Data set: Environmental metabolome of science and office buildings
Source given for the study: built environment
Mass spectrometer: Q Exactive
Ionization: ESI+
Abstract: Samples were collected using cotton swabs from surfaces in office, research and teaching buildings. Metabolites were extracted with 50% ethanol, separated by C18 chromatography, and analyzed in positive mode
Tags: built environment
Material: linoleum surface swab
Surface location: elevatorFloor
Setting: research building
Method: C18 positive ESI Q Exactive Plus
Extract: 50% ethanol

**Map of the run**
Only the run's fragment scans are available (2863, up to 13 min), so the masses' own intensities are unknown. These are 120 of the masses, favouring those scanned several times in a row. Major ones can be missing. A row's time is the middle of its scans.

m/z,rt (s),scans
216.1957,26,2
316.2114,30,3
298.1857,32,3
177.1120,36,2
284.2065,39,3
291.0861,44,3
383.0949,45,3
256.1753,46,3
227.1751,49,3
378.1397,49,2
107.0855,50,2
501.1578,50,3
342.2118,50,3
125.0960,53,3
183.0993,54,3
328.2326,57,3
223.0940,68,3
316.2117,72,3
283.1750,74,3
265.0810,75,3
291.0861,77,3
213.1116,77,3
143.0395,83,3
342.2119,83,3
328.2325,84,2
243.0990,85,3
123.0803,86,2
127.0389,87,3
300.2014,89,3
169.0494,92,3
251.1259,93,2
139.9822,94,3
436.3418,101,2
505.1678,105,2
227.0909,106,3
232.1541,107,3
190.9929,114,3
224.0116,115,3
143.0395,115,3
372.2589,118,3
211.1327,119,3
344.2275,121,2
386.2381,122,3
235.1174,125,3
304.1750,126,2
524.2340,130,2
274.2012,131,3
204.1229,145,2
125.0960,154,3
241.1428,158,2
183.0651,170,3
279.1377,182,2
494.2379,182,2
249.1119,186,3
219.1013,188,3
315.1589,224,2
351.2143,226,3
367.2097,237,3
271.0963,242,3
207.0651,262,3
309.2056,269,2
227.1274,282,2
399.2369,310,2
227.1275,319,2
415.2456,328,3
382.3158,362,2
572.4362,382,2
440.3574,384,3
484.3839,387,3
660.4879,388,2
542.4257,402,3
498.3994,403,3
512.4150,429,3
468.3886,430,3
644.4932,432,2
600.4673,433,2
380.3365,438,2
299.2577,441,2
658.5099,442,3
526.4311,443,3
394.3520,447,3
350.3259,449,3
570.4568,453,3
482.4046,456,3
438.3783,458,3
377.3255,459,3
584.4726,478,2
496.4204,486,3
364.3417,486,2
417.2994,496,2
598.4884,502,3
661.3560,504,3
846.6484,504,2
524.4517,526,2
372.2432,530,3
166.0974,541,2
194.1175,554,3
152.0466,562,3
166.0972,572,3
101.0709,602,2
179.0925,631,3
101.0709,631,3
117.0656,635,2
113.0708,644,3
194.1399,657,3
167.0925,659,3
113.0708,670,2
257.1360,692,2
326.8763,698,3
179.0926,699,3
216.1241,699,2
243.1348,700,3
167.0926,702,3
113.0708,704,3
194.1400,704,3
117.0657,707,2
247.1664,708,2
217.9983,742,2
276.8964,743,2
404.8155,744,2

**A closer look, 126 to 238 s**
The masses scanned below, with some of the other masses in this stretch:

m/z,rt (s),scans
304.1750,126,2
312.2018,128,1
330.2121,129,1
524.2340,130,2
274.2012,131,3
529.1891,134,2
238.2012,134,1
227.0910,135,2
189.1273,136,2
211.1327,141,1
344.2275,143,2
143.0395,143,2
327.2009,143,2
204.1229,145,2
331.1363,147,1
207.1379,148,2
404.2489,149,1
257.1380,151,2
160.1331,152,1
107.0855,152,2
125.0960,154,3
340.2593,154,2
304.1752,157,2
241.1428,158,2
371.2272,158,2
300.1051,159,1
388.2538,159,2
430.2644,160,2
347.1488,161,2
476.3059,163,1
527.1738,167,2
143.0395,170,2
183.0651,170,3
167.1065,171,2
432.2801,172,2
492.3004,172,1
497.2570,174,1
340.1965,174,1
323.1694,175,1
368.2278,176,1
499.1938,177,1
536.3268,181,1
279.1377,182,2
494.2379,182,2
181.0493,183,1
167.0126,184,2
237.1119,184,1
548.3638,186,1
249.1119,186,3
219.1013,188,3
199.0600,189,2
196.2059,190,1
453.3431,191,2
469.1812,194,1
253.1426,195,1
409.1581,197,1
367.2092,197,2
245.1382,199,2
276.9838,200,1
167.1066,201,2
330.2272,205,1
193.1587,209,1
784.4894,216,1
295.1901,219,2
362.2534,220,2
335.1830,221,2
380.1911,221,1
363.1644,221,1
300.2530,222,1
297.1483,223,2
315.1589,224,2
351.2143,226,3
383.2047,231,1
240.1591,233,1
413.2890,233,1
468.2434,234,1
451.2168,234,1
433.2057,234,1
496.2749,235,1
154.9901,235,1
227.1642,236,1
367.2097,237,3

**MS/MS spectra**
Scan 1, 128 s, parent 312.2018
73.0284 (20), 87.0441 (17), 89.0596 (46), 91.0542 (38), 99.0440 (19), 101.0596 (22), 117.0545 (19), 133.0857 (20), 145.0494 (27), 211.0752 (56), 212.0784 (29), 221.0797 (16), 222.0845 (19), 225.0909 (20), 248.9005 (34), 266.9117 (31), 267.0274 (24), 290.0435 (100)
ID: Best ion formula, uncertain: C13H30NO7+. A better scan would help confirm this.

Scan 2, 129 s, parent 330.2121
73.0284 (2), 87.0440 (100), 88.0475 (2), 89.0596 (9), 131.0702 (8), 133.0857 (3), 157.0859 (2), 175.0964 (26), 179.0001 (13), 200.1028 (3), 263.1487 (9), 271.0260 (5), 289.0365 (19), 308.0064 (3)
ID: Best ion formula, uncertain: C13H32NO8+. Another ion of the same compound would help confirm this.
Annotated peaks: 87.0440: C4H7O2+ | 89.0596: C4H9O2+ | 131.0702: C6H11O3+ | 175.0964: C8H15O4+ | 263.1487: C12H23O6+

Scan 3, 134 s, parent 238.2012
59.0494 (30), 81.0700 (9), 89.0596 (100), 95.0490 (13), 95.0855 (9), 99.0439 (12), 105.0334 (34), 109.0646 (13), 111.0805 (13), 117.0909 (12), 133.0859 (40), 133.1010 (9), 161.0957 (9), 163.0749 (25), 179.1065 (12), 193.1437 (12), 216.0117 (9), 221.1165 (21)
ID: Best ion formula, uncertain: C11H28NO4+.
Annotated peaks: 59.0494: C3H7O+ | 81.0700: C6H9+ | 89.0596: C4H9O2+ | 95.0490: C6H7O+ | 95.0855: C7H11+ | 99.0439: C5H7O2+ | 109.0646: C7H9O+ | 111.0805: C7H11O+ | 117.0909: C6H13O2+ | 193.1437: C9H21O4+ (C2H7N lost)

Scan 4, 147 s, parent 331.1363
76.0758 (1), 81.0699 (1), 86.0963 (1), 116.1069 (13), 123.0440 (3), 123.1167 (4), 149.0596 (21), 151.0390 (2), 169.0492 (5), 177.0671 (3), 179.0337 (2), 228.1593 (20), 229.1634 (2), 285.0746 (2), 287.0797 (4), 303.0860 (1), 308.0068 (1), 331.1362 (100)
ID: By mass alone: 123.1167 C9H15+, 123.0440 C7H7O2+, 116.1069 C6H14NO+, 86.0963 C5H12N+, 81.0699 C6H9+, 76.0758 C3H10NO+. No formula scored well. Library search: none.

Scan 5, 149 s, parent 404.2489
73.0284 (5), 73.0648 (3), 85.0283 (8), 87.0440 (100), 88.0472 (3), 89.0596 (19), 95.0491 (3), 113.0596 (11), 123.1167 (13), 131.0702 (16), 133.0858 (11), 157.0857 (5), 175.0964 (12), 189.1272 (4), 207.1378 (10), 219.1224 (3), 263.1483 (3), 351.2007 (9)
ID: Best ion formula, uncertain: C16H38NO10+. Another ion of the same compound would help confirm this.
Annotated peaks: 73.0284: C3H5O2+ | 85.0283: C4H5O2+ | 87.0440: C4H7O2+ | 89.0596: C4H9O2+ | 113.0596: C6H9O2+ | 123.1167: C9H15+ | 131.0702: C6H11O3+ | 133.0858: C6H13O3+ | 157.0857: C8H13O3+ | 175.0964: C8H15O4+ | 207.1378: C13H19O2+ | 351.2007: C16H31O8+ (2 H2O + NH3 lost)

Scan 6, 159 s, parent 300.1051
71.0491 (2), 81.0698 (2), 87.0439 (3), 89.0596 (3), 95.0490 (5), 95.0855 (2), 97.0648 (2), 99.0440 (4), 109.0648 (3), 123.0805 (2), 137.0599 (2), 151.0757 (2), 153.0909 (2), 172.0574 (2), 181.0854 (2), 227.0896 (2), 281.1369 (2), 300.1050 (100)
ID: By mass alone: 137.0599 C8H9O2+, 123.0805 C8H11O+, 109.0648 C7H9O+, 99.0440 C5H7O2+, 97.0648 C6H9O+, 95.0855 C7H11+, 95.0490 C6H7O+, 89.0596 C4H9O2+, 87.0439 C4H7O2+, 81.0698 C6H9+, 71.0491 C4H7O+. Formula candidates: C11H19NNaO7+ 0.33. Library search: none.

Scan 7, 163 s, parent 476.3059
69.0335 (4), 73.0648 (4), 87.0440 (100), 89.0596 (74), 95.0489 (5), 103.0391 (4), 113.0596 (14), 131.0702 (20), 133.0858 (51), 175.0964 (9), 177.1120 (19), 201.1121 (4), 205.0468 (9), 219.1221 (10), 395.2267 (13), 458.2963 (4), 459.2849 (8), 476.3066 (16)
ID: Likely decaethylene glycol, OCCOCCOCCOCCOCCOCCOCCOCCOCCOCCO (C20H42O11, [M+NH4]+).
Ranked candidates for C20H42O11 [M+NH4]+: decaethylene glycol, OCCOCCOCCOCCOCCOCCOCCOCCOCCOCCO (71%) | COC(COCCOCCOCCOCCOCCOCCOCCOCCO)OC (3%) | not listed (26%)
Annotated peaks: 73.0648: C4H9O+ | 87.0440: C4H7O2+ | 89.0596: C4H9O2+ (*CCOCCO) | 95.0489: C6H7O+ | 113.0596: C6H9O2+ | 131.0702: C6H11O3+ | 133.0858: C6H13O3+ (*CCOCCOCCO) | 175.0964: C8H15O4+ | 177.1120: C8H17O4+ (*CCOCCOCCOCCO) | 219.1221: C10H19O5+ | 395.2267: C18H35O9+ | 458.2963: C20H44NO10+ (H2O lost) | 476.3066: C20H46NO11+ precursor

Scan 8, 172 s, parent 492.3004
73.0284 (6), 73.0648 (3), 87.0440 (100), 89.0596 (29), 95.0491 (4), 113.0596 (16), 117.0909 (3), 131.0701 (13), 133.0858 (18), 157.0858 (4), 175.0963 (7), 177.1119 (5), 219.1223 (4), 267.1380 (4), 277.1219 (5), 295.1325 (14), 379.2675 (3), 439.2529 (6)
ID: [M+NH4]+ of C20H42O12; a weak lead is OCCOCCOCCOCCOCCOOCCOCCOCCOCCOCCO or something close to it. Class: Organooxygen compounds.
Ranked candidates for C20H42O12 [M+NH4]+: OCCOCCOCCOCCOCCOOCCOCCOCCOCCOCCO (20%) | not listed (80%)
Annotated peaks: 73.0284: C3H5O2+ | 87.0440: C4H7O2+ | 89.0596: C4H9O2+ | 95.0491: C6H7O+ | 113.0596: C6H9O2+ | 131.0701: C6H11O3+ | 133.0858: C6H13O3+ | 157.0858: C8H13O3+ | 175.0963: C8H15O4+ | 177.1119: C8H17O4+ | 439.2529: C20H39O10+ (2 H2O + NH3 lost)

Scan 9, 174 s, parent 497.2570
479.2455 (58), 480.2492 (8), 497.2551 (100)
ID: Elutes with scan 8, and the two masses fit one molecule, C20H42O12, as [M+NH4]+ there and [M+Na]+ here. [M+Na]+ of C20H42O12; a weak lead is OCCOCCOCCOCCOCCOOCCOCCOCCOCCOCCO or something close to it. Another ion of the same compound would help confirm this.
Annotated peaks: 479.2455: C20H40NaO11+ (H2O lost) | 497.2551: C20H42NaO12+ precursor

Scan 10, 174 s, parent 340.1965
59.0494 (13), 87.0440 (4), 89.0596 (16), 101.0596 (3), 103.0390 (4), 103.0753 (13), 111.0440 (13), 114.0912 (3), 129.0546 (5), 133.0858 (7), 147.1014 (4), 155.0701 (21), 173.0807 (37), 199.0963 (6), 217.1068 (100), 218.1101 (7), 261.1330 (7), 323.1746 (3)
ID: Ion C14H30NO8+, likely [M+NH4]+ of C14H26O8; structure open.
Ranked candidates for C14H26O8 [M+NH4]+: bis[2-(2-hydroxyethoxy)ethyl] hexanedioate, O=C(CCCCC(=O)OCCOCCO)OCCOCCO (46%) | not listed (54%)
Annotated peaks: 59.0494: C3H7O+ | 89.0596: C4H9O2+ | 103.0753: C5H11O2+ | 111.0440: C6H7O2+ | 129.0546: C6H9O3+ | 133.0858: C6H13O3+ | 155.0701: C8H11O3+ | 173.0807: C8H13O4+ | 261.1330: C12H21O6+

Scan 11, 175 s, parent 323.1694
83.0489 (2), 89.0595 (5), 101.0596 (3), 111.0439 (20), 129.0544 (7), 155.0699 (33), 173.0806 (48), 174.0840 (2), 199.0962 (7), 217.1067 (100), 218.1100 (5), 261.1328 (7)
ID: Appears at about the same time as scan 10, and together they fit one molecule, C14H26O8, as [M+NH4]+ there and [M+H]+ here. Likely bis[2-(2-hydroxyethoxy)ethyl] hexanedioate, O=C(CCCCC(=O)OCCOCCO)OCCOCCO (C14H26O8, [M+H]+). Class: Fatty Acyls.
Ranked candidates for C14H26O8 [M+H]+: bis[2-(2-hydroxyethoxy)ethyl] hexanedioate, O=C(CCCCC(=O)OCCOCCO)OCCOCCO (74%) | not listed (26%)
Annotated peaks: 89.0595: C4H9O2+ (*CCOCCO) | 111.0439: C6H7O2+ | 129.0544: C6H9O3+ | 155.0699: C8H11O3+ | 173.0806: C8H13O4+ | 217.1067: C10H17O5+ (*C(=O)CCCCC(=O)OCCOCCO) | 261.1328: C12H21O6+ (*CCOC(=O)CCCCC(=O)OCCOCCO)

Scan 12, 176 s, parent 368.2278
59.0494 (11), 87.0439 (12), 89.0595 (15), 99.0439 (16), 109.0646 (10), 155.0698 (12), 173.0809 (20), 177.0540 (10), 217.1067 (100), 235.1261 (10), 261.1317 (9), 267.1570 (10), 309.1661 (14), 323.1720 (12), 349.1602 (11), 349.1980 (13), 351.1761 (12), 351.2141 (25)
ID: Best ion formula, uncertain: C16H34NO8+. Another ion of the same compound would help confirm this.

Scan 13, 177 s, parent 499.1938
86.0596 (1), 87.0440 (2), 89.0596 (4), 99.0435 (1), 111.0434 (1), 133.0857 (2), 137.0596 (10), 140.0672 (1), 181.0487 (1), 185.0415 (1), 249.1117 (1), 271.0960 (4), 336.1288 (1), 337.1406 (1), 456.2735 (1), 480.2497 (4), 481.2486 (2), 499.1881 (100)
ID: Losses from the precursor: C6H10O5 to 337.1406. By mass alone: 137.0596 C8H9O2+, 133.0857 C6H13O3+, 89.0596 C4H9O2+, 87.0440 C4H7O2+, 86.0596 C4H8NO+. No formula scored well. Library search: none.

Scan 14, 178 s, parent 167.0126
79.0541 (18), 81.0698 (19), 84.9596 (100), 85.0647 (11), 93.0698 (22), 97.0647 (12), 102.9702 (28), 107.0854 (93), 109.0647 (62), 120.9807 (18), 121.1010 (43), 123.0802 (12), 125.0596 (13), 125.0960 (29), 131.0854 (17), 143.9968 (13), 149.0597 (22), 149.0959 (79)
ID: Likely inorganic or metal-containing ion. A better scan would help confirm this.

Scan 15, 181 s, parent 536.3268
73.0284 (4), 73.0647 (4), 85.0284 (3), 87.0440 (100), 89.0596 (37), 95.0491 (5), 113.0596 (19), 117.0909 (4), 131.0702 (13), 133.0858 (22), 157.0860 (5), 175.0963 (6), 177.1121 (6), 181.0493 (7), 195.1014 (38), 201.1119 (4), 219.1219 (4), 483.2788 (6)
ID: Ion C22H50NO13+, likely [M+NH4]+ of C22H46O13; structure open.
Annotated peaks: 73.0284: C3H5O2+ | 87.0440: C4H7O2+ | 89.0596: C4H9O2+ | 95.0491: C6H7O+ | 113.0596: C6H9O2+ | 131.0702: C6H11O3+ | 133.0858: C6H13O3+ | 157.0860: C8H13O3+ | 175.0963: C8H15O4+ | 177.1121: C8H17O4+ | 181.0493: C9H9O4+ | 195.1014: C11H15O3+ | 219.1219: C10H19O5+ | 483.2788: C22H43O11+ (2 H2O + NH3 lost)

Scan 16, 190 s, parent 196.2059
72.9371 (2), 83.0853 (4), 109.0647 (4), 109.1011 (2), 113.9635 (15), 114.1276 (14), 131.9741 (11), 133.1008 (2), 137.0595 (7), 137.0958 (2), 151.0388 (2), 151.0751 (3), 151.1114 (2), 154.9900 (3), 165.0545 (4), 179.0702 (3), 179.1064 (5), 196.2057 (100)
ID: Best ion formula, uncertain: C13H26N+. This spectrum alone may not be enough to confirm it.

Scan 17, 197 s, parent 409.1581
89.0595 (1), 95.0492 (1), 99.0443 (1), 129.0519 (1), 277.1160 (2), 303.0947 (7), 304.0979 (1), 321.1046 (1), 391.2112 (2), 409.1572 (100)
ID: Losses from the precursor: C5H8O4 to 277.1160. By mass alone: 99.0443 C5H7O2+, 95.0492 C6H7O+, 89.0595 C4H9O2+. No formula scored well. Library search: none.

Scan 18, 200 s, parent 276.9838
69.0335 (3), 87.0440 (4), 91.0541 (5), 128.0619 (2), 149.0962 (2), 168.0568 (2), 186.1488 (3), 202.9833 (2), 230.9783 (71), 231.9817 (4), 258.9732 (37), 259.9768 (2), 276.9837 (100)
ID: Likely inorganic or metal-containing ion. A better scan would help confirm this.

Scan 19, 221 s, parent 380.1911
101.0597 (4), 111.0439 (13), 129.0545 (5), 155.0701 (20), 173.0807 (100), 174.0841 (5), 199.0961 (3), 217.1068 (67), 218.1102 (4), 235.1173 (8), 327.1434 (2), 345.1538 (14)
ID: Likely O=C(O)CCCCC(=O)OCCOCCOC(=O)CCCCC(=O)O (C16H26O9, [M+NH4]+). Class: Carboxylic acids and derivatives.
Ranked candidates for C16H26O9 [M+NH4]+: O=C(O)CCCCC(=O)OCCOCCOC(=O)CCCCC(=O)O (78%) | not listed (22%)
Annotated peaks: 111.0439: C6H7O2+ | 129.0545: C6H9O3+ (*C(=O)CCCCC(=O)O) | 155.0701: C8H11O3+ | 173.0807: C8H13O4+ (*CCOC(=O)CCCCC(=O)O) | 217.1068: C10H17O5+ (*CCOCCOC(=O)CCCCC(=O)O) | 235.1173: C10H19O6+ (*OCCOCCOC(=O)CCCCC(=O)O) | 345.1538: C16H25O8+ (H2O + NH3 lost)

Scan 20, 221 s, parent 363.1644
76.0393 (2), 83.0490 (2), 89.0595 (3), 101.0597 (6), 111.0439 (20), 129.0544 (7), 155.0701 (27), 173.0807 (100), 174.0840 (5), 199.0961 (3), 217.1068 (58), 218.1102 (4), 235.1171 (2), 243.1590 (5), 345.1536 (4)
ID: Elutes with scan 19, and together they fit one molecule, C16H26O9, as [M+NH4]+ there and [M+H]+ here. [M+H]+ of C16H26O9; best candidate, uncertain: O=C(O)CCCCC(=O)OCCOCCOC(=O)CCCCC(=O)O. Class: Carboxylic acids and derivatives.
Ranked candidates for C16H26O9 [M+H]+: O=C(O)CCCCC(=O)OCCOCCOC(=O)CCCCC(=O)O (57%) | not listed (43%)
Annotated peaks: 101.0597: C5H9O2+ | 111.0439: C6H7O2+ | 129.0544: C6H9O3+ | 155.0701: C8H11O3+ | 173.0807: C8H13O4+ | 217.1068: C10H17O5+ | 243.1590: C13H23O4+

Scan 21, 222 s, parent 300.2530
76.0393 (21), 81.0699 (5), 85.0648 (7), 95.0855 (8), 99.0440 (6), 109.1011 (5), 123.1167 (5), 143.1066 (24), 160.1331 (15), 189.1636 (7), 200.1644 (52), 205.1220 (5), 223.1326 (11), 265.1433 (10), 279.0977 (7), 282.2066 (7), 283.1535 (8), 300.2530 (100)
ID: Best ion formula, uncertain: C17H34NO3+.
Annotated peaks: 76.0393: C2H6NO2+ | 81.0699: C6H9+ | 85.0648: C5H9O+ | 95.0855: C7H11+ | 99.0440: C5H7O2+ | 109.1011: C8H13+ | 123.1167: C9H15+ | 143.1066: C8H15O2+ | 160.1331: C8H18NO2+ | 189.1636: C14H21+ | 200.1644: C11H22NO2+ | 300.2530: C17H34NO3+ precursor

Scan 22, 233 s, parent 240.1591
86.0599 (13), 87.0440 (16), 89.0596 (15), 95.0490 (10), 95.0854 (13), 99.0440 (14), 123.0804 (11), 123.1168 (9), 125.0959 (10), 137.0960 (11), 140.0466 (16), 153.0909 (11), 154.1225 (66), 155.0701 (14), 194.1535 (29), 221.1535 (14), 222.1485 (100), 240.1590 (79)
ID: Composition C13H22NO3+; not identified further.
Annotated peaks: 86.0599: C4H8NO+ | 87.0440: C4H7O2+ | 95.0490: C6H7O+ | 95.0854: C7H11+ | 99.0440: C5H7O2+ | 123.0804: C8H11O+ | 123.1168: C9H15+ | 125.0959: C8H13O+ | 137.0960: C9H13O+ | 140.0466: C7H8O3+• | 153.0909: C9H13O2+ (C4H9NO lost) | 154.1225: C9H16NO+ (C4H6O2 lost) | 155.0701: C8H11O3+ (C5H11N lost) | 194.1535: C12H20NO+ (CH2O2 lost) | 222.1485: C13H20NO2+ (H2O lost) | 240.1590: C13H22NO3+ precursor

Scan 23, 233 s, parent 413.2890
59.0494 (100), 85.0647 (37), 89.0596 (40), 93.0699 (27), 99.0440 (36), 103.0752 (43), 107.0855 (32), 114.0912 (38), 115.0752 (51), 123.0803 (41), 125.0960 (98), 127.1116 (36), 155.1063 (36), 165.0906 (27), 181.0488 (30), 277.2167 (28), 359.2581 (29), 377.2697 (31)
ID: Losses from the precursor: 3 H2O to 359.2581. By mass alone: 155.1063 C9H15O2+, 127.1116 C8H15O+, 125.0960 C8H13O+, 123.0803 C8H11O+, 115.0752 C6H11O2+, 114.0912 C6H12NO+, 107.0855 C8H11+, 103.0752 C5H11O2+, 99.0440 C5H7O2+, 93.0699 C7H9+, 89.0596 C4H9O2+, 85.0647 C5H9O+, 59.0494 C3H7O+. No formula scored well. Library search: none.

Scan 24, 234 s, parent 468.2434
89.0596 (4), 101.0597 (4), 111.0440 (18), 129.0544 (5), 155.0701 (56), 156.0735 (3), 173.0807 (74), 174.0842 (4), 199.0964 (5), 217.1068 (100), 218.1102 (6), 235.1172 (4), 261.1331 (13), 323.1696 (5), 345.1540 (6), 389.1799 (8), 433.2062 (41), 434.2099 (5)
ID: Ion C20H38NO11+, likely [M+NH4]+ of C20H34O11; structure open. Class: Carboxylic acids and derivatives.
Ranked candidates for C20H34O11 [M+NH4]+: O=C(O)CCCCC(=O)OCCOCCOCCOCCOC(=O)CCCCC(=O)O (7%) | O=C(CCCCC(=O)OCCOCCOC(=O)CCCCC(=O)OCCO)OCCO (in silico) (5%) | not listed (88%)
Annotated peaks: 111.0440: C6H7O2+ | 129.0544: C6H9O3+ | 155.0701: C8H11O3+ | 173.0807: C8H13O4+ | 199.0964: C10H15O4+ | 217.1068: C10H17O5+ | 261.1331: C12H21O6+ | 323.1696: C14H27O8+ | 389.1799: C18H29O9+ | 433.2062: C20H33O10+ (H2O + NH3 lost)

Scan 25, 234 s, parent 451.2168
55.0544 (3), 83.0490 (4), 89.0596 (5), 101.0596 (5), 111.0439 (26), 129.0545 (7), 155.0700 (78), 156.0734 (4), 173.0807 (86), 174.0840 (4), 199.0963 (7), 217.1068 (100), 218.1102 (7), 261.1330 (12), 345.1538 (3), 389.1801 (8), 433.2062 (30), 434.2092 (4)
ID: Appears at about the same time as scan 24, and together they fit one molecule, C20H34O11, as [M+NH4]+ there and [M+H]+ here. That would make the ion C20H35O11+.
Ranked candidates for C20H34O11 [M+H]+: O=C(O)CCCCC(=O)OCCOCCOC(=O)CCCCC(=O)OCCOCCO (in silico) (8%) | O=C(CCCCC(=O)OCCOCCOC(=O)CCCCC(=O)OCCO)OCCO (in silico) (6%) | not listed (86%)
Annotated peaks: 83.0490: C5H7O+ | 89.0596: C4H9O2+ | 101.0596: C5H9O2+ | 111.0439: C6H7O2+ | 129.0545: C6H9O3+ | 155.0700: C8H11O3+ | 173.0807: C8H13O4+ | 199.0963: C10H15O4+ | 217.1068: C10H17O5+ | 261.1330: C12H21O6+ | 389.1801: C18H29O9+ (C2H6O2 lost) | 433.2062: C20H33O10+ (H2O lost)

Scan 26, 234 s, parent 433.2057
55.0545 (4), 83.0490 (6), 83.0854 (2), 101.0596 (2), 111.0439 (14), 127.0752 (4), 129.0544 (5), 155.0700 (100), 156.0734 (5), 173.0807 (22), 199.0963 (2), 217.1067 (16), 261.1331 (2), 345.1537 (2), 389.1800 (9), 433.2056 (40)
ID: Comes out with scan 24, and together they fit one molecule, C20H34O11, as [M+NH4]+ there and [M+H-H2O]+ here. Going by this scan only: [M+H]+ of C20H32O10; a weak lead is 1,4,7,14,17,20-hexaoxacyclohexacosane-8,13,21,26-tetrone, O=C1CCCCC(=O)OCCOCCOC(=O)CCCCC(=O)OCCOCCO1 or something close to it. Class: Carboxylic acids and derivatives.
Ranked candidates for C20H32O10 [M+H]+: 1,4,7,14,17,20-hexaoxacyclohexacosane-8,13,21,26-tetrone, O=C1CCCCC(=O)OCCOCCOC(=O)CCCCC(=O)OCCOCCO1 (39%) | not listed (61%)
Annotated peaks: 83.0490: C5H7O+ | 111.0439: C6H7O2+ | 127.0752: C7H11O2+ | 129.0544: C6H9O3+ | 155.0700: C8H11O3+ | 173.0807: C8H13O4+ | 217.1067: C10H17O5+ | 389.1800: C18H29O9+ (C2H4O lost) | 433.2056: C20H33O10+ precursor

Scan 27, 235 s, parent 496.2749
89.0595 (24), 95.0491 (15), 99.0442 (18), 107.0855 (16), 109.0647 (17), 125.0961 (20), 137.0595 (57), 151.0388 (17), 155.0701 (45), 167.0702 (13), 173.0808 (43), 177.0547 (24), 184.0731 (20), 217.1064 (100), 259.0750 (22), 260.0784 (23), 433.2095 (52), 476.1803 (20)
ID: By mass alone: 173.0808 C8H13O4+, 167.0702 C9H11O3+, 155.0701 C8H11O3+, 125.0961 C8H13O+, 109.0647 C7H9O+, 107.0855 C8H11+, 99.0442 C5H7O2+, 95.0491 C6H7O+, 89.0595 C4H9O2+. No formula scored well. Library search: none.

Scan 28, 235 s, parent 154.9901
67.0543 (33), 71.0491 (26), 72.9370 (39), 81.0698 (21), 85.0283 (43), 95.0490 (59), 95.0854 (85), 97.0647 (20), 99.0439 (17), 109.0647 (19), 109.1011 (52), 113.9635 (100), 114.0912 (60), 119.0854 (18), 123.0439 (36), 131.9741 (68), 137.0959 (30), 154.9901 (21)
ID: Probably not a sample metabolite as such: iron adduct ion, FeC4H7N2O+. A better scan would help confirm this.

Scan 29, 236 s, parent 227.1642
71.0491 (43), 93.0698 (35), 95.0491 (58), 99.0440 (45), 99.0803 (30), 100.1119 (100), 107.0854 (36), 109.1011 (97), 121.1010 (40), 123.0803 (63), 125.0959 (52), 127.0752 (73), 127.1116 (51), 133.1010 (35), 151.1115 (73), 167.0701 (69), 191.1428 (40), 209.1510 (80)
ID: Losses from the precursor: 2 H2O to 191.1428. By mass alone: 151.1115 C10H15O+, 127.1116 C8H15O+, 127.0752 C7H11O2+, 125.0959 C8H13O+, 123.0803 C8H11O+, 121.1010 C9H13+, 109.1011 C8H13+, 107.0854 C8H11+, 99.0803 C6H11O+, 99.0440 C5H7O2+, 95.0491 C6H7O+, 93.0698 C7H9+, 71.0491 C4H7O+. No formula scored well. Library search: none.

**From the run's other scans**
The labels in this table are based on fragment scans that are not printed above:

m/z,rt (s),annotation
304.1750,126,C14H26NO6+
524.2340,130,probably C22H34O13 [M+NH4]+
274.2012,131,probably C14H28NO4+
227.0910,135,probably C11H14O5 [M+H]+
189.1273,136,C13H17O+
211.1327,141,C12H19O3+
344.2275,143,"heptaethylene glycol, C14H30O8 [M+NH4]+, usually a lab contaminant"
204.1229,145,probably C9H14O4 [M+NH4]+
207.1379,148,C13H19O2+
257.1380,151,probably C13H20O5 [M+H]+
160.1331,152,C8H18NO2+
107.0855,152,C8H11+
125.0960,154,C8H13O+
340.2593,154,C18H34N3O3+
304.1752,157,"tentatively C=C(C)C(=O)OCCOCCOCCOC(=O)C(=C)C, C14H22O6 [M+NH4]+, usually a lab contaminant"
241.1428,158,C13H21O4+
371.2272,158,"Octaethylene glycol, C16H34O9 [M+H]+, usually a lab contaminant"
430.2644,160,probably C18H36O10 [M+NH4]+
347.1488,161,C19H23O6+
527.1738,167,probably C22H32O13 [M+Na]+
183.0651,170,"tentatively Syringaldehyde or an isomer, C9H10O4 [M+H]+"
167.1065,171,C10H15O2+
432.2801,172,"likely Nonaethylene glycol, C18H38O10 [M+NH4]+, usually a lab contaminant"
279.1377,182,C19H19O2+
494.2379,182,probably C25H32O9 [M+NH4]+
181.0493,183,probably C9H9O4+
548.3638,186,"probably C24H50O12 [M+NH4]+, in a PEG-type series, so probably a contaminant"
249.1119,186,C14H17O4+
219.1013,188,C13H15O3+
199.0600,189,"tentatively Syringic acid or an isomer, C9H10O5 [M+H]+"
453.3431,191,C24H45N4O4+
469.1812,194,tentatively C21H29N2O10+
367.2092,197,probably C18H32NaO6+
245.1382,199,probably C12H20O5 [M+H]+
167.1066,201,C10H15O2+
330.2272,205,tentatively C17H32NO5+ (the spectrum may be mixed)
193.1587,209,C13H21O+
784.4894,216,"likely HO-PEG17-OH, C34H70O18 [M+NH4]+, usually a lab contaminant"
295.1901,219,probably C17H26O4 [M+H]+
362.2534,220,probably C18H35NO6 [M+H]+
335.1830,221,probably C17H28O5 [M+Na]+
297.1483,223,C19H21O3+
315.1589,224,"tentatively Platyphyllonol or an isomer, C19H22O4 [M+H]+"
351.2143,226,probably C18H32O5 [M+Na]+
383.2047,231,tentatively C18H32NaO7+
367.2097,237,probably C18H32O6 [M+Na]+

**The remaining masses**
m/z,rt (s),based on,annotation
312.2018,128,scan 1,tentatively C13H30NO7+
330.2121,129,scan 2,tentatively C13H32NO8+
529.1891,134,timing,probably [M+Na]+ of the molecule that gives 524.2340 (C22H34O13)
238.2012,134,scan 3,tentatively C11H28NO4+
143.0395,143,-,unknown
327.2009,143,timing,"probably [M+H]+ of the molecule that gives 344.2275 (heptaethylene glycol), usually a lab contaminant"
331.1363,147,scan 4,unknown
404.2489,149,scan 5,tentatively C16H38NO10+
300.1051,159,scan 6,unknown
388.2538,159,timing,"probably [M+NH4]+ of the molecule that gives 371.2272 (Octaethylene glycol), usually a lab contaminant"
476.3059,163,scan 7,"likely decaethylene glycol, C20H42O11 [M+NH4]+, usually a lab contaminant"
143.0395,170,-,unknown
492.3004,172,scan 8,"tentatively OCCOCCOCCOCCOCCOOCCOCCOCCOCCOCCO or an isomer, C20H42O12 [M+NH4]+, usually a lab contaminant"
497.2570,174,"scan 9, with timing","probably [M+Na]+ of the molecule that gives 492.3004 (tentatively OCCOCCOCCOCCOCCOOCCOCCOCCOCCOCCO or an isomer), usually a lab contaminant"
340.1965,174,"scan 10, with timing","probably [M+NH4]+ of the molecule that gives 323.1694 (likely bis[2-(2-hydroxyethoxy)ethyl] hexanedioate), usually a lab contaminant"
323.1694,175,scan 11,"likely bis[2-(2-hydroxyethoxy)ethyl] hexanedioate, C14H26O8 [M+H]+, usually a lab contaminant"
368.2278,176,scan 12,tentatively C16H34NO8+
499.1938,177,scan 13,unknown
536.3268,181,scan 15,probably C22H46O13 [M+NH4]+
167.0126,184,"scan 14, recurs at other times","probably an inorganic or metal-containing ion (perhaps background, or a peak's tail)"
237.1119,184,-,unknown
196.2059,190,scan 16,tentatively C13H26N+
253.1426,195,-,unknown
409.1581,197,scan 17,unknown
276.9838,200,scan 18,probably an inorganic or metal-containing ion
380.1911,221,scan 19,"likely O=C(O)CCCCC(=O)OCCOCCOC(=O)CCCCC(=O)O, C16H26O9 [M+NH4]+, usually a lab contaminant"
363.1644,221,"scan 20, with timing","probably [M+H]+ of the molecule that gives 380.1911 (likely O=C(O)CCCCC(=O)OCCOCCOC(=O)CCCCC(=O)O), usually a lab contaminant"
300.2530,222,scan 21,tentatively C17H34NO3+
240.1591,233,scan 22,C13H22NO3+
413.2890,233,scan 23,unknown
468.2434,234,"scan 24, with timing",probably [M+NH4]+ of the molecule that gives 451.2168 (C20H34O11)
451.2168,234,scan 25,probably C20H34O11 [M+H]+
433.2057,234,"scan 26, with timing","tentatively 1,4,7,14,17,20-hexaoxacyclohexacosane-8,13,21,26-tetrone or an isomer, C20H32O10 [M+H]+, usually a lab contaminant, though it may just be [M+H-H2O]+ of the molecule that gives 451.2168 (C20H34O11)"
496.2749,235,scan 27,unknown
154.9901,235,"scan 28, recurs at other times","probably an iron adduct ion (perhaps background, or a peak's tail)"
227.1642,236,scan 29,unknown

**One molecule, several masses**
- At 130 s, 2 masses probably come from one molecule, C22H34O13: 524.2340 [M+NH4]+ and 529.1891 [M+Na]+.
- At 143 s, 2 masses probably come from one molecule, heptaethylene glycol (C14H30O8), usually a lab contaminant: 344.2275 [M+NH4]+ and 327.2009 [M+H]+.
- At 158 s, 2 masses probably come from one molecule, Octaethylene glycol (C16H34O9), usually a lab contaminant: 371.2272 [M+H]+ and 388.2538 [M+NH4]+.
- At 172 s, 2 masses probably come from one molecule, tentatively OCCOCCOCCOCCOCCOOCCOCCOCCOCCOCCO or an isomer (C20H42O12), usually a lab contaminant: 492.3004 [M+NH4]+ and 497.2570 [M+Na]+.
- At 175 s, 2 masses probably come from one molecule, likely bis[2-(2-hydroxyethoxy)ethyl] hexanedioate (C14H26O8), usually a lab contaminant: 323.1694 [M+H]+ and 340.1965 [M+NH4]+.
- At 221 s, 2 masses probably come from one molecule, likely O=C(O)CCCCC(=O)OCCOCCOC(=O)CCCCC(=O)O (C16H26O9), usually a lab contaminant: 380.1911 [M+NH4]+ and 363.1644 [M+H]+.
- At 234 s, 2 masses probably come from one molecule, C20H34O11: 451.2168 [M+H]+ and 468.2434 [M+NH4]+.